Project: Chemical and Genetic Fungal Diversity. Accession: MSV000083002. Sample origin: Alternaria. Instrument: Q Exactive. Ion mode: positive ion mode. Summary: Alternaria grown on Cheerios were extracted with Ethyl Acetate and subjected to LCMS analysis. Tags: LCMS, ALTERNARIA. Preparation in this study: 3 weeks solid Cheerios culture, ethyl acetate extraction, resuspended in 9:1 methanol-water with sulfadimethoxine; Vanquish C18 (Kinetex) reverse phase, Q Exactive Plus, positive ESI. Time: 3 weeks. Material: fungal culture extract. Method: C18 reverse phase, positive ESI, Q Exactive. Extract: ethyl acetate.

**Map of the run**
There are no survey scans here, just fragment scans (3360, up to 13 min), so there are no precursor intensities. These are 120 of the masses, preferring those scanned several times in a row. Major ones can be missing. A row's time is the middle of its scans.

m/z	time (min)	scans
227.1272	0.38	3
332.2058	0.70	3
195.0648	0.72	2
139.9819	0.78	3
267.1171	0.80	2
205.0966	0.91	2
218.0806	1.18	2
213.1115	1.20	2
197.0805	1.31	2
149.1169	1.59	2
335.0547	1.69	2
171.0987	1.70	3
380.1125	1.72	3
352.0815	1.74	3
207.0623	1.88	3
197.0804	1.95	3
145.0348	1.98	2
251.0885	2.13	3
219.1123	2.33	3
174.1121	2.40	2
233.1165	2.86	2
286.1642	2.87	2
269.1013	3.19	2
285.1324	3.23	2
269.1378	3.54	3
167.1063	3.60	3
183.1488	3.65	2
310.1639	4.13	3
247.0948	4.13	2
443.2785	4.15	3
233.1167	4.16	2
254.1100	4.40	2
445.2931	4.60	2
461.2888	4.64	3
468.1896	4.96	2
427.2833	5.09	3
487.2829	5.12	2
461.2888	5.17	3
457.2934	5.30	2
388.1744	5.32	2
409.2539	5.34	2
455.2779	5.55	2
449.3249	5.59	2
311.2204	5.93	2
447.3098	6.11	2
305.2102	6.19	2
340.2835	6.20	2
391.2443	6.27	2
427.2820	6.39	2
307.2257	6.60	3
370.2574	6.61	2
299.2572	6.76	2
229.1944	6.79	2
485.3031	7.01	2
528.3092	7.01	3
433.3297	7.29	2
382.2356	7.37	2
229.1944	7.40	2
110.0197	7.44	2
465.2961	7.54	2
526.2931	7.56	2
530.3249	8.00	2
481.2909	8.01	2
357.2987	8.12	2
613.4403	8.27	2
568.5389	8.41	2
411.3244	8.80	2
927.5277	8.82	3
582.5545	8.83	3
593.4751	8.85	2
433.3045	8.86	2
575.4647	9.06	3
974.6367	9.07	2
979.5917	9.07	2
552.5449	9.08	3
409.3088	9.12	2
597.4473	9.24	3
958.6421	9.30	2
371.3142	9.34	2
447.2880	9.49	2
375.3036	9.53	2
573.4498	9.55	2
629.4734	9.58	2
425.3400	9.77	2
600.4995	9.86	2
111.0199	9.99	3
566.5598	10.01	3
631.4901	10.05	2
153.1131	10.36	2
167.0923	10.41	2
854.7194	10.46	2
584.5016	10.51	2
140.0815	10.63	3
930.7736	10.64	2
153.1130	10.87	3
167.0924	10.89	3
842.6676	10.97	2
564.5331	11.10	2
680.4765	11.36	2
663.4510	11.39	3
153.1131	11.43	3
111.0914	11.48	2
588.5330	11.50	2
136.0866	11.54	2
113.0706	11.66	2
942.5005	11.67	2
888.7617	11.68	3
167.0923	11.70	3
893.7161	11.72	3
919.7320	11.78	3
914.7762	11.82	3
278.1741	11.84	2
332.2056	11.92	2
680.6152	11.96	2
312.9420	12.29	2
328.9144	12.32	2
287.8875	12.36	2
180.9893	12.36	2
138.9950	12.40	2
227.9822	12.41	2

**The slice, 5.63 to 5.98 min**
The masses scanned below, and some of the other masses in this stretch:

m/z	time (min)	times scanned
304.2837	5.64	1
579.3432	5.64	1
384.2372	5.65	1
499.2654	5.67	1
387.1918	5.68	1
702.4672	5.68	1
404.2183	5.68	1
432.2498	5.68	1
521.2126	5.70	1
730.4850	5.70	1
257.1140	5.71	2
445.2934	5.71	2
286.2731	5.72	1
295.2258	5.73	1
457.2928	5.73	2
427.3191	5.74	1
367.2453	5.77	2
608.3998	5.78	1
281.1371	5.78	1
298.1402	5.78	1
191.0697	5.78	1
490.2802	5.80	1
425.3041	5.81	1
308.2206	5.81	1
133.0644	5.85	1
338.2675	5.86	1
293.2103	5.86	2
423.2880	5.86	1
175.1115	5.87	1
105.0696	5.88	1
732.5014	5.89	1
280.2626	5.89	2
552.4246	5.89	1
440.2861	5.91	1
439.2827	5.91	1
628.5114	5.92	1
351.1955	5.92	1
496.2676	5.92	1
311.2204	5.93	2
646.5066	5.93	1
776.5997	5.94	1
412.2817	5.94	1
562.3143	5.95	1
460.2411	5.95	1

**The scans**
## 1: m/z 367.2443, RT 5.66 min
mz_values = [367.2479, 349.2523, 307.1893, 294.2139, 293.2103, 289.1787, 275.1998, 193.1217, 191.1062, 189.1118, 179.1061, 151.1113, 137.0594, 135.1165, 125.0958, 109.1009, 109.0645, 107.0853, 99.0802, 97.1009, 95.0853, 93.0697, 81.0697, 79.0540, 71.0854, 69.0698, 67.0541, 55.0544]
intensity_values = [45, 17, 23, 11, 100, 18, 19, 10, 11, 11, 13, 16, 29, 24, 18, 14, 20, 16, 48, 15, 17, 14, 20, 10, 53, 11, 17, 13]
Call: Ion formula C19H36NaO5+; adduct and structure open. Another ion of the same compound would help confirm this.
Annotated peaks:
- 55.0544 = C4H7+
- 67.0541 = C5H7+
- 69.0698 = C5H9+
- 71.0854 = C5H11+
- 79.0540 = C6H7+
- 81.0697 = C6H9+
- 93.0697 = C7H9+
- 95.0853 = C7H11+
- 97.1009 = C7H13+
- 99.0802 = C6H11O+
- 107.0853 = C8H11+
- 109.0645 = C7H9O+
- 109.1009 = C8H13+
- 125.0958 = C8H13O+
- 135.1165 = C10H15+
- 137.0594 = C8H9O2+
- 151.1113 = C10H15O+
- 179.1061 = C11H15O2+
- 189.1118 = C9H17O4+
- 191.1062 = C12H15O2+
- 193.1217 = C12H17O2+
- 275.1998 = C18H27O2+
- 293.2103 = C18H29O3+
- 367.2479 = C19H36NaO5+ (precursor)

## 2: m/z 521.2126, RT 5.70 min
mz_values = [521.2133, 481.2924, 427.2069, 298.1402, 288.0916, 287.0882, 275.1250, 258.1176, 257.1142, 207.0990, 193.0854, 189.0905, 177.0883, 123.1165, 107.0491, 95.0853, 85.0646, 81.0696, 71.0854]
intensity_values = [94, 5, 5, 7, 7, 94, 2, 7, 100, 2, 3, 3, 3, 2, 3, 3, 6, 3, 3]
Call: Ion C28H34NaO8+, likely [M+Na]+ of C28H34O8; structure open.
Annotated peaks:
- 85.0646 = C5H9O+
- 257.1142 = C14H18NaO3+
- 287.0882 = C14H16NaO5+
- 521.2133 = C28H34NaO8+ (precursor)

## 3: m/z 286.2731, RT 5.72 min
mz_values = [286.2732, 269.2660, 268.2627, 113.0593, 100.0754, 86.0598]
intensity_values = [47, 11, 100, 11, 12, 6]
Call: Ion C17H36NO2+, likely [M+H]+ of C17H35NO2; structure open.
Annotated peaks:
- 86.0598 = C4H8NO+
- 100.0754 = C5H10NO+
- 113.0593 = C6H9O2+
- 268.2627 = C17H34NO+ (H2O lost)
- 286.2732 = C17H36NO2+ (precursor)

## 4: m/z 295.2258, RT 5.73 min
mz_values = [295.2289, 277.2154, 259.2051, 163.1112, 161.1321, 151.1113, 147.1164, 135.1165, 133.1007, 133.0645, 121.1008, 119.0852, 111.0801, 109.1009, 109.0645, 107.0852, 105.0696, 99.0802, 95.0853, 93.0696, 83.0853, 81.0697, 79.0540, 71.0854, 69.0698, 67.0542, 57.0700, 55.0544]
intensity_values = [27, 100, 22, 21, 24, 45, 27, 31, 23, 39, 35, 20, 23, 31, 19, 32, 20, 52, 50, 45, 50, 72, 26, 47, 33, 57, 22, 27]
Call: Ion C18H31O3+, likely [M+H]+ of C18H30O3; structure open.
Annotated peaks:
- 55.0544 = C4H7+
- 57.0700 = C4H9+
- 67.0542 = C5H7+
- 69.0698 = C5H9+
- 71.0854 = C5H11+
- 79.0540 = C6H7+
- 81.0697 = C6H9+
- 83.0853 = C6H11+
- 93.0696 = C7H9+
- 95.0853 = C7H11+
- 99.0802 = C6H11O+
- 105.0696 = C8H9+
- 107.0852 = C8H11+
- 109.0645 = C7H9O+
- 109.1009 = C8H13+
- 111.0801 = C7H11O+
- 119.0852 = C9H11+
- 133.0645 = C9H9O+
- 133.1007 = C10H13+
- 135.1165 = C10H15+
- 147.1164 = C11H15+
- 151.1113 = C10H15O+
- 161.1321 = C12H17+
- 163.1112 = C11H15O+
- 259.2051 = C18H27O+ (2 H2O lost)
- 277.2154 = C18H29O2+ (H2O lost)
- 295.2289 = C18H31O3+ (precursor)

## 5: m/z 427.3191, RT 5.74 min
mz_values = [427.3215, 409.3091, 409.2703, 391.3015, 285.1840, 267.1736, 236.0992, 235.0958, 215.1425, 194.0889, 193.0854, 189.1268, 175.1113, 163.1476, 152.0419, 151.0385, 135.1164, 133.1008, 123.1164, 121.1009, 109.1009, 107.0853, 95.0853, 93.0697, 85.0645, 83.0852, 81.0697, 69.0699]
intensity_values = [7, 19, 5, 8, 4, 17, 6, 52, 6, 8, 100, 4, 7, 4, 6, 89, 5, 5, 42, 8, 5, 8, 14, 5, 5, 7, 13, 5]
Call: Ion formula C28H43O3+; adduct and structure open.
Annotated peaks:
- 69.0699 = C5H9+
- 81.0697 = C6H9+
- 83.0852 = C6H11+
- 85.0645 = C5H9O+
- 93.0697 = C7H9+
- 95.0853 = C7H11+
- 107.0853 = C8H11+
- 109.1009 = C8H13+
- 123.1164 = C9H15+
- 133.1008 = C10H13+
- 135.1164 = C10H15+
- 151.0385 = C8H7O3+
- 163.1476 = C12H19+
- 175.1113 = C12H15O+
- 189.1268 = C13H17O+
- 193.0854 = C11H13O3+
- 215.1425 = C15H19O+
- 267.1736 = C19H23O+
- 285.1840 = C19H25O2+
- 409.3091 = C28H41O2+ (H2O lost)
- 427.3215 = C28H43O3+ (precursor)
Possible structures for C28H42O3 [M+H]+ (probability):
- C=C(C=CC(C)C1CCC2C1(C)CCC1C23C=CC2(CC(O)CCC12C)OO3)C(C)C, p=11%
- not listed, p=89%

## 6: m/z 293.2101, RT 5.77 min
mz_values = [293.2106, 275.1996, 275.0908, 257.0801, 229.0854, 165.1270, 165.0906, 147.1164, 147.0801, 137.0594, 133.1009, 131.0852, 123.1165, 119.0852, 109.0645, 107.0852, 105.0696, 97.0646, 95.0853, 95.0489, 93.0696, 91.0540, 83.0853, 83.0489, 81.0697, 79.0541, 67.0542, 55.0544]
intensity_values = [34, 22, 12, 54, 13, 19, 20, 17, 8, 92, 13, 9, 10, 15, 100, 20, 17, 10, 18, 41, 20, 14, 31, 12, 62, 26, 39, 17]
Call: Ion formula C18H29O3+; adduct and structure open.
Annotated peaks:
- 55.0544 = C4H7+
- 67.0542 = C5H7+
- 79.0541 = C6H7+
- 81.0697 = C6H9+
- 83.0489 = C5H7O+
- 83.0853 = C6H11+
- 91.0540 = C7H7+
- 93.0696 = C7H9+
- 95.0489 = C6H7O+
- 95.0853 = C7H11+
- 97.0646 = C6H9O+
- 105.0696 = C8H9+
- 107.0852 = C8H11+
- 109.0645 = C7H9O+
- 119.0852 = C9H11+
- 123.1165 = C9H15+
- 131.0852 = C10H11+
- 133.1009 = C10H13+
- 137.0594 = C8H9O2+
- 147.0801 = C10H11O+
- 147.1164 = C11H15+
- 165.0906 = C10H13O2+
- 165.1270 = C11H17O+
- 275.1996 = C18H27O2+ (H2O lost)
- 293.2106 = C18H29O3+ (precursor)

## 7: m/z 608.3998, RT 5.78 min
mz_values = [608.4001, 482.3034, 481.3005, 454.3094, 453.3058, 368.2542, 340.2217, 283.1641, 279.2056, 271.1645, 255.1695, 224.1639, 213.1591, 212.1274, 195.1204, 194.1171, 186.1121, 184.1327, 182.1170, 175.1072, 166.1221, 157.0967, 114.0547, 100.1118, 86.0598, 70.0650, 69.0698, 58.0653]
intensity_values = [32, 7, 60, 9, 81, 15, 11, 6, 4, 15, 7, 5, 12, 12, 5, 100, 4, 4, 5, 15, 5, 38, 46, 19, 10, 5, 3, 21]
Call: Ion C31H54N5O7+, likely [M+H]+ of C31H53N5O7; structure open. Class: Peptidomimetics.
Annotated peaks:
- 58.0653 = C3H8N+
- 70.0650 = C4H8N+
- 86.0598 = C4H8NO+
- 100.1118 = C6H14N+
- 114.0547 = C5H8NO2+
- 157.0967 = C7H13N2O2+
- 166.1221 = C10H16NO+
- 175.1072 = C7H15N2O3+
- 182.1170 = C10H16NO2+
- 184.1327 = C10H18NO2+
- 186.1121 = C9H16NO3+
- 194.1171 = C11H16NO2+
- 212.1274 = C11H18NO3+
- 213.1591 = C11H21N2O2+
- 224.1639 = C13H22NO2+
- 255.1695 = C13H23N2O3+
- 271.1645 = C13H23N2O4+
- 283.1641 = C14H23N2O4+
- 340.2217 = C17H30N3O4+
- 368.2542 = C19H34N3O4+
- 453.3058 = C23H41N4O5+
- 481.3005 = C24H41N4O6+
- 608.4001 = C31H54N5O7+ (precursor)
Possible structures for C31H53N5O7 [M+H]+ (probability):
- CCC(C)C1NC(=O)C2CCCN2C(=O)C(C(C)CC)OC(=O)CCNC(=O)C(C)N(C)C(=O)C(C(C)CC)N(C)C1=O, p=7%
- CCC(C)C1N=C(O)C2CCCN2C(=O)C(CC(C)C)OC(=O)CCN=C(O)C(C)N(C)C(=O)C(C(C)CC)N(C)C1=O, p=6%
- not listed, p=87%

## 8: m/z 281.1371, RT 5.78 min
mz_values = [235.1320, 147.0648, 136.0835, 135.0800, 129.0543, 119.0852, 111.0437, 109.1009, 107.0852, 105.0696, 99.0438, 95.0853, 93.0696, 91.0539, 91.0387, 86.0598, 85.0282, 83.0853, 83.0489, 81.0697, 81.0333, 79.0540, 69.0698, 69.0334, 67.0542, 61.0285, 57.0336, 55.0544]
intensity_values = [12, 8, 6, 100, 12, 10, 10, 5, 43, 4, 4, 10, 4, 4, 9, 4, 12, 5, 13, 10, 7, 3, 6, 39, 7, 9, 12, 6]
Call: Ion formula C15H21O5+; adduct and structure open.
Annotated peaks:
- 55.0544 = C4H7+
- 57.0336 = C3H5O+
- 61.0285 = C2H5O2+
- 67.0542 = C5H7+
- 69.0334 = C4H5O+
- 69.0698 = C5H9+
- 81.0333 = C5H5O+
- 81.0697 = C6H9+
- 83.0489 = C5H7O+
- 83.0853 = C6H11+
- 85.0282 = C4H5O2+
- 91.0387 = C3H7O3+
- 91.0539 = C7H7+
- 95.0853 = C7H11+
- 107.0852 = C8H11+
- 109.1009 = C8H13+
- 111.0437 = C6H7O2+
- 119.0852 = C9H11+
- 129.0543 = C6H9O3+
- 135.0800 = C9H11O+
- 147.0648 = C6H11O4+
- 235.1320 = C14H19O3+ (CH2O2 lost)
Possible structures for C15H22O6 [M+H-H2O]+ (probability):
- Cc1ccc(C2OC(CO)C(O)C(C(O)CO)O2)cc1C, p=27%
- Cc1ccc(C2OCC(O)C(C(O)C(O)CO)O2)cc1C, p=9%
- Cc1ccc(C2OCC(O)C(C(O)C(O)CO)O2)c(C)c1, p=7%
- not listed, p=57%

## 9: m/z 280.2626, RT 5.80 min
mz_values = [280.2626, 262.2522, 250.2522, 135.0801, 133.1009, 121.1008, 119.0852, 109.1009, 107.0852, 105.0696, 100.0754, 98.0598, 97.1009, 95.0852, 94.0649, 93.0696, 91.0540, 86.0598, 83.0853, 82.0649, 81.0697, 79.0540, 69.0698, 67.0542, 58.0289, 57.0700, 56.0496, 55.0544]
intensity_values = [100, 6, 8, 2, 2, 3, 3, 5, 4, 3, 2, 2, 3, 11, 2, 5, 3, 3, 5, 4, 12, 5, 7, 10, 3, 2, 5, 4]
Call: Ion formula C18H34NO+; adduct and structure open.
Annotated peaks:
- 55.0544 = C4H7+
- 56.0496 = C3H6N+
- 57.0700 = C4H9+
- 58.0289 = C2H4NO+
- 67.0542 = C5H7+
- 69.0698 = C5H9+
- 79.0540 = C6H7+
- 81.0697 = C6H9+
- 82.0649 = C5H8N+
- 83.0853 = C6H11+
- 86.0598 = C4H8NO+
- 91.0540 = C7H7+
- 93.0696 = C7H9+
- 94.0649 = C6H8N+
- 95.0852 = C7H11+
- 97.1009 = C7H13+
- 98.0598 = C5H8NO+
- 100.0754 = C5H10NO+
- 105.0696 = C8H9+
- 107.0852 = C8H11+
- 109.1009 = C8H13+
- 119.0852 = C9H11+
- 133.1009 = C10H13+
- 135.0801 = C9H11O+
- 250.2522 = C17H32N+ (CH2O lost)
- 262.2522 = C18H32N+ (H2O lost)
- 280.2626 = C18H34NO+ (precursor)

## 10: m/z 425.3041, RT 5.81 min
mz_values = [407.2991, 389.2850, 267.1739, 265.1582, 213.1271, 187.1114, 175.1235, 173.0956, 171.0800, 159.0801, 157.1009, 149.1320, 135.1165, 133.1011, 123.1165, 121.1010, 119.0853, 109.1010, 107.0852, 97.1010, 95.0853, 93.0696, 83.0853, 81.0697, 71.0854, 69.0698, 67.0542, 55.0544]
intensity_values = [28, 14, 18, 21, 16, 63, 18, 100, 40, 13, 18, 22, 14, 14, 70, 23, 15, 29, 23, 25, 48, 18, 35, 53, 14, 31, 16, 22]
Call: Ion formula C28H41O3+; adduct and structure open.
Annotated peaks:
- 55.0544 = C4H7+
- 67.0542 = C5H7+
- 69.0698 = C5H9+
- 71.0854 = C5H11+
- 81.0697 = C6H9+
- 83.0853 = C6H11+
- 93.0696 = C7H9+
- 95.0853 = C7H11+
- 97.1010 = C7H13+
- 107.0852 = C8H11+
- 109.1010 = C8H13+
- 119.0853 = C9H11+
- 123.1165 = C9H15+
- 133.1011 = C10H13+
- 135.1165 = C10H15+
- 149.1320 = C11H17+
- 157.1009 = C12H13+
- 159.0801 = C11H11O+
- 171.0800 = C12H11O+
- 173.0956 = C12H13O+
- 187.1114 = C13H15O+
- 213.1271 = C15H17O+
- 265.1582 = C19H21O+
- 267.1739 = C19H23O+

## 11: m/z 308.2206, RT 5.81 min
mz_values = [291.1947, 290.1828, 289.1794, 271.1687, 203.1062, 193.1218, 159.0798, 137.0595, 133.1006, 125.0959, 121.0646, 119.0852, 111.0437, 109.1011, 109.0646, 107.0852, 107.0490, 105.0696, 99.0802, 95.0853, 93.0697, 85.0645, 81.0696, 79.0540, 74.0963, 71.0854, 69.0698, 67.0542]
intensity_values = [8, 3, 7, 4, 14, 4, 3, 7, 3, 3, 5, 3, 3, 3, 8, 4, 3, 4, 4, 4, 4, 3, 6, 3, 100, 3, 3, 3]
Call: Ion formula C18H30NO3+; adduct and structure open.
Annotated peaks:
- 81.0696 = C6H9+
- 93.0697 = C7H9+
- 95.0853 = C7H11+
- 109.0646 = C7H9O+
- 121.0646 = C8H9O+
- 137.0595 = C8H9O2+
- 291.1947 = C18H27O3+ (NH3 lost)

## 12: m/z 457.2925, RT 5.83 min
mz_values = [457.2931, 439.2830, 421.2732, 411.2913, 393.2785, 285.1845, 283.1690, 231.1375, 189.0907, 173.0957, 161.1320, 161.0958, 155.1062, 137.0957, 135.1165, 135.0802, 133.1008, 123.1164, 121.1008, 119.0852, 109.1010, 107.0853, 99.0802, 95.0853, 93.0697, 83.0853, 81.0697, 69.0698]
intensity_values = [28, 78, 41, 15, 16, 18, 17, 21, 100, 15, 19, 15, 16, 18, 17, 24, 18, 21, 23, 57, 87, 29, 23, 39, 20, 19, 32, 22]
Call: Ion formula C28H41O5+; adduct and structure open.
Annotated peaks:
- 69.0698 = C5H9+
- 81.0697 = C6H9+
- 83.0853 = C6H11+
- 93.0697 = C7H9+
- 95.0853 = C7H11+
- 99.0802 = C6H11O+
- 107.0853 = C8H11+
- 109.1010 = C8H13+
- 119.0852 = C9H11+
- 123.1164 = C9H15+
- 133.1008 = C10H13+
- 135.0802 = C9H11O+
- 135.1165 = C10H15+
- 137.0957 = C9H13O+
- 155.1062 = C9H15O2+
- 161.0958 = C11H13O+
- 161.1320 = C12H17+
- 173.0957 = C12H13O+
- 189.0907 = C12H13O2+
- 231.1375 = C15H19O2+
- 283.1690 = C19H23O2+
- 285.1845 = C19H25O2+
- 393.2785 = C27H37O2+ (CH2O2 + H2O lost)
- 421.2732 = C28H37O3+ (2 H2O lost)
- 439.2830 = C28H39O4+ (H2O lost)
- 457.2931 = C28H41O5+ (precursor)

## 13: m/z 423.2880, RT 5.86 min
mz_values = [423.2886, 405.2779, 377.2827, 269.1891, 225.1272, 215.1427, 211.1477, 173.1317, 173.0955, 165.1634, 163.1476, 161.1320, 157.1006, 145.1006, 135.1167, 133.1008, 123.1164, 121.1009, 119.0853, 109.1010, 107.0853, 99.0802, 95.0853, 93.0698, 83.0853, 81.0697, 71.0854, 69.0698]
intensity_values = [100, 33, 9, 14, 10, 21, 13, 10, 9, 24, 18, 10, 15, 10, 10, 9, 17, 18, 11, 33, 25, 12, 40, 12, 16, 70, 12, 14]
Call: Ion formula C28H39O3+; adduct and structure open.
Annotated peaks:
- 69.0698 = C5H9+
- 71.0854 = C5H11+
- 81.0697 = C6H9+
- 83.0853 = C6H11+
- 93.0698 = C7H9+
- 95.0853 = C7H11+
- 99.0802 = C6H11O+
- 107.0853 = C8H11+
- 109.1010 = C8H13+
- 119.0853 = C9H11+
- 123.1164 = C9H15+
- 133.1008 = C10H13+
- 135.1167 = C10H15+
- 145.1006 = C11H13+
- 157.1006 = C12H13+
- 161.1320 = C12H17+
- 163.1476 = C12H19+
- 165.1634 = C12H21+
- 173.0955 = C12H13O+
- 173.1317 = C13H17+
- 211.1477 = C16H19+
- 215.1427 = C15H19O+
- 225.1272 = C16H17O+
- 269.1891 = C19H25O+
- 377.2827 = C27H37O+ (CH2O2 lost)
- 405.2779 = C28H37O2+ (H2O lost)
- 423.2886 = C28H39O3+ (precursor)

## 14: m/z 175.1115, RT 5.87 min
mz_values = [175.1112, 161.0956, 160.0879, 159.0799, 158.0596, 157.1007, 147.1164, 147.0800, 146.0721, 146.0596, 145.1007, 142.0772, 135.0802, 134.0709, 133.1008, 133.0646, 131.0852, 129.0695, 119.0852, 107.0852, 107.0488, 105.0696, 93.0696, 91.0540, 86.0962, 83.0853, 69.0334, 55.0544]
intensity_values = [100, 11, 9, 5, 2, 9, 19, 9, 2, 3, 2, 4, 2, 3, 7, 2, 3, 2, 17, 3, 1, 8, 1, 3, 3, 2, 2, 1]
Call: Precursor ion composition C12H15O+; no structure assigned.
Annotated peaks:
- 55.0544 = C4H7+
- 69.0334 = C4H5O+
- 83.0853 = C6H11+ (C6H4O lost)
- 91.0540 = C7H7+ (C5H8O lost)
- 93.0696 = C7H9+ (C5H6O lost)
- 105.0696 = C8H9+ (C4H6O lost)
- 107.0488 = C7H7O+ (C5H8 lost)
- 107.0852 = C8H11+ (C4H4O lost)
- 119.0852 = C9H11+ (C3H4O lost)
- 129.0695 = C10H9+ (C2H6O lost)
- 131.0852 = C10H11+ (C2H4O lost)
- 133.0646 = C9H9O+ (C3H6 lost)
- 133.1008 = C10H13+ (C2H2O lost)
- 135.0802 = C9H11O+ (C3H4 lost)
- 142.0772 = C11H10+•
- 145.1007 = C11H13+ (CH2O lost)
- 146.0721 = C10H10O+•
- 147.0800 = C10H11O+ (C2H4 lost)
- 147.1164 = C11H15+ (CO lost)
- 157.1007 = C12H13+ (H2O lost)
- 159.0799 = C11H11O+ (CH4 lost)
- 160.0879 = C11H12O+•
- 161.0956 = C11H13O+ (CH2 lost)
- 175.1112 = C12H15O+ (precursor)

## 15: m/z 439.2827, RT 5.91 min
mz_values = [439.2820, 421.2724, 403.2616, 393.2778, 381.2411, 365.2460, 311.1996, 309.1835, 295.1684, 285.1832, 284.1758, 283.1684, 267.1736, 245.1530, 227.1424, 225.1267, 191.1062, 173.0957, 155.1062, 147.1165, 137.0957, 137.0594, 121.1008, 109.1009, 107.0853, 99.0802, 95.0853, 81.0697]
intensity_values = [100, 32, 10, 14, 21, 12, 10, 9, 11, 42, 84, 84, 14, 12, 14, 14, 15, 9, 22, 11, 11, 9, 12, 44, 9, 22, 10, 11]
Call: Ion formula C28H39O4+; adduct and structure open.
Annotated peaks:
- 81.0697 = C6H9+
- 95.0853 = C7H11+
- 99.0802 = C6H11O+
- 107.0853 = C8H11+
- 109.1009 = C8H13+
- 137.0594 = C8H9O2+
- 137.0957 = C9H13O+
- 147.1165 = C11H15+
- 155.1062 = C9H15O2+
- 173.0957 = C12H13O+
- 191.1062 = C12H15O2+
- 225.1267 = C16H17O+
- 227.1424 = C16H19O+
- 245.1530 = C16H21O2+
- 267.1736 = C19H23O+
- 283.1684 = C19H23O2+
- 284.1758 = C19H24O2+•
- 285.1832 = C19H25O2+
- 295.1684 = C20H23O2+
- 309.1835 = C21H25O2+
- 311.1996 = C21H27O2+
- 365.2460 = C25H33O2+ (C3H6O2 lost)
- 381.2411 = C25H33O3+ (C3H6O lost)
- 393.2778 = C27H37O2+ (CH2O2 lost)
- 403.2616 = C28H35O2+ (2 H2O lost)
- 421.2724 = C28H37O3+ (H2O lost)
- 439.2820 = C28H39O4+ (precursor)

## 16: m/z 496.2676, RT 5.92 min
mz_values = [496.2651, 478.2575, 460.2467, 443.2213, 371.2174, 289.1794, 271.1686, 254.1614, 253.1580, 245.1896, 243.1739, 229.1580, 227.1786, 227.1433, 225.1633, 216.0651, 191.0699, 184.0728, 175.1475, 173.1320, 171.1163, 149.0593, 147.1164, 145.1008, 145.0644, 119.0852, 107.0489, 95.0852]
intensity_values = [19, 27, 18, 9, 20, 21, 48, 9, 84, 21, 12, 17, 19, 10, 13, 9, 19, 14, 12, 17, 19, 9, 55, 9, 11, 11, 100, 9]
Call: Ion formula C29H38NO6+; adduct and structure open.
Annotated peaks:
- 95.0852 = C7H11+
- 107.0489 = C7H7O+
- 119.0852 = C9H11+
- 145.0644 = C10H9O+
- 145.1008 = C11H13+
- 147.1164 = C11H15+
- 149.0593 = C9H9O2+
- 171.1163 = C13H15+
- 173.1320 = C13H17+
- 175.1475 = C13H19+
- 191.0699 = C11H11O3+
- 216.0651 = C12H10NO3+
- 225.1633 = C17H21+
- 227.1433 = C16H19O+
- 227.1786 = C17H23+
- 229.1580 = C16H21O+
- 243.1739 = C17H23O+
- 245.1896 = C17H25O+
- 253.1580 = C18H21O+
- 271.1686 = C18H23O2+
- 289.1794 = C18H25O3+
- 443.2213 = C29H31O4+ (2 H2O + NH3 lost)
- 460.2467 = C29H34NO4+ (2 H2O lost)
- 478.2575 = C29H36NO5+ (H2O lost)
- 496.2651 = C29H38NO6+ (precursor)

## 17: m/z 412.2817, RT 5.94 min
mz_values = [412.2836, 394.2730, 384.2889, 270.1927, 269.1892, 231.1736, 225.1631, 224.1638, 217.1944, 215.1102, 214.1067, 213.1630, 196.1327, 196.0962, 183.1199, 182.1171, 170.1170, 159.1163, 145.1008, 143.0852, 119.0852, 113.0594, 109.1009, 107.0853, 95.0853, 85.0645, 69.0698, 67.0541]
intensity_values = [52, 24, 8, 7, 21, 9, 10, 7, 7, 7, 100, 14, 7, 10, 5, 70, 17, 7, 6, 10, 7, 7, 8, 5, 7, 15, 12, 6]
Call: Ion formula C26H38NO3+; adduct and structure open.
Annotated peaks:
- 67.0541 = C5H7+
- 69.0698 = C5H9+
- 85.0645 = C5H9O+
- 95.0853 = C7H11+
- 107.0853 = C8H11+
- 109.1009 = C8H13+
- 113.0594 = C6H9O2+
- 119.0852 = C9H11+
- 143.0852 = C11H11+
- 145.1008 = C11H13+
- 159.1163 = C12H15+
- 170.1170 = C9H16NO2+
- 182.1171 = C10H16NO2+
- 196.0962 = C10H14NO3+
- 196.1327 = C11H18NO2+
- 213.1630 = C16H21+
- 217.1944 = C16H25+
- 224.1638 = C13H22NO2+
- 225.1631 = C17H21+
- 231.1736 = C16H23O+
- 269.1892 = C19H25O+
- 384.2889 = C25H38NO2+ (CO lost)
- 394.2730 = C26H36NO2+ (H2O lost)
- 412.2836 = C26H38NO3+ (precursor)

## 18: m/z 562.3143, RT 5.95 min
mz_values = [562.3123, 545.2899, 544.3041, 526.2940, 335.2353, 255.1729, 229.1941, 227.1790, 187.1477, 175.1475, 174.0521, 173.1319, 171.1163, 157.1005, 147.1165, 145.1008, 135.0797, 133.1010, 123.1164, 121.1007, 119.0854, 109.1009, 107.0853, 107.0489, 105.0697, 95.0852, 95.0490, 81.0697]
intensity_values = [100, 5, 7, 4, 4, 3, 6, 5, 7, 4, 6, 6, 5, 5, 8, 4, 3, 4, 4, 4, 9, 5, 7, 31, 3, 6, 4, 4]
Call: Ion formula probably C34H44NO6+.
Annotated peaks:
- 81.0697 = C6H9+
- 95.0490 = C6H7O+
- 95.0852 = C7H11+
- 105.0697 = C8H9+
- 107.0489 = C7H7O+
- 107.0853 = C8H11+
- 109.1009 = C8H13+
- 119.0854 = C9H11+
- 123.1164 = C9H15+
- 133.1010 = C10H13+
- 135.0797 = C9H11O+
- 145.1008 = C11H13+
- 147.1165 = C11H15+
- 157.1005 = C12H13+
- 171.1163 = C13H15+
- 173.1319 = C13H17+
- 175.1475 = C13H19+
- 187.1477 = C14H19+
- 227.1790 = C17H23+
- 229.1941 = C17H25+
- 255.1729 = C18H23O+
- 335.2353 = C24H31O+
- 526.2940 = C34H40NO4+ (2 H2O lost)
- 544.3041 = C34H42NO5+ (H2O lost)
- 545.2899 = C34H41O6+ (NH3 lost)
- 562.3123 = C34H44NO6+ (precursor)

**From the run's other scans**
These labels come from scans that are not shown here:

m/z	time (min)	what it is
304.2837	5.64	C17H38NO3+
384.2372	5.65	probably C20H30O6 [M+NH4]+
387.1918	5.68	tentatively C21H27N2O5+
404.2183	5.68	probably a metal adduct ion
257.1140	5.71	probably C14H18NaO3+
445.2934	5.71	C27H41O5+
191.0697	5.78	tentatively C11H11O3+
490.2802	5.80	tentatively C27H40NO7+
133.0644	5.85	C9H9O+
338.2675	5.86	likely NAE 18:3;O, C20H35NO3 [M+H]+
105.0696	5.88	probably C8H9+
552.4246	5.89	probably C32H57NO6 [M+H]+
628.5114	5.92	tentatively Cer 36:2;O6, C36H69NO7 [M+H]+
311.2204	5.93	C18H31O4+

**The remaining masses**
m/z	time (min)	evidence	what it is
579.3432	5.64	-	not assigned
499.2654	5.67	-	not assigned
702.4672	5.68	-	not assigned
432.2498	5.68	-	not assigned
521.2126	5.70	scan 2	probably C28H34O8 [M+Na]+
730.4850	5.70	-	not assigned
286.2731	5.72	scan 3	probably C17H35NO2 [M+H]+
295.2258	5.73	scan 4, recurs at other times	probably C18H30O3 [M+H]+ (perhaps background, or a peak's tail)
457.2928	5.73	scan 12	C28H41O5+
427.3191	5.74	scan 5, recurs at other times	C28H43O3+ (perhaps background, or a peak's tail)
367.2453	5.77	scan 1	probably C19H36NaO5+
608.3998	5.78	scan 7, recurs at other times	probably C31H53N5O7 [M+H]+ (perhaps background, or a peak's tail)
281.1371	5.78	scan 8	C15H21O5+
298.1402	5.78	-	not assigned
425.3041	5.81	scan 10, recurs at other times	C28H41O3+ (perhaps background, or a peak's tail)
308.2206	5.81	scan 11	C18H30NO3+
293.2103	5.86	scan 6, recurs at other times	C18H29O3+ (perhaps background, or a peak's tail)
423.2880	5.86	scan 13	C28H39O3+
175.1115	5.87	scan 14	C12H15O+
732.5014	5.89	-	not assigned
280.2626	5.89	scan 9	C18H34NO+
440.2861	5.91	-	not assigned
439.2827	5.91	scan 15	C28H39O4+
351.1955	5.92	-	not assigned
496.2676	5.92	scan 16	C29H38NO6+
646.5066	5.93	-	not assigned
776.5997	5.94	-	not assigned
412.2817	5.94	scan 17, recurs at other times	C26H38NO3+ (perhaps background, or a peak's tail)
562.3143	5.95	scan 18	tentatively C34H44NO6+
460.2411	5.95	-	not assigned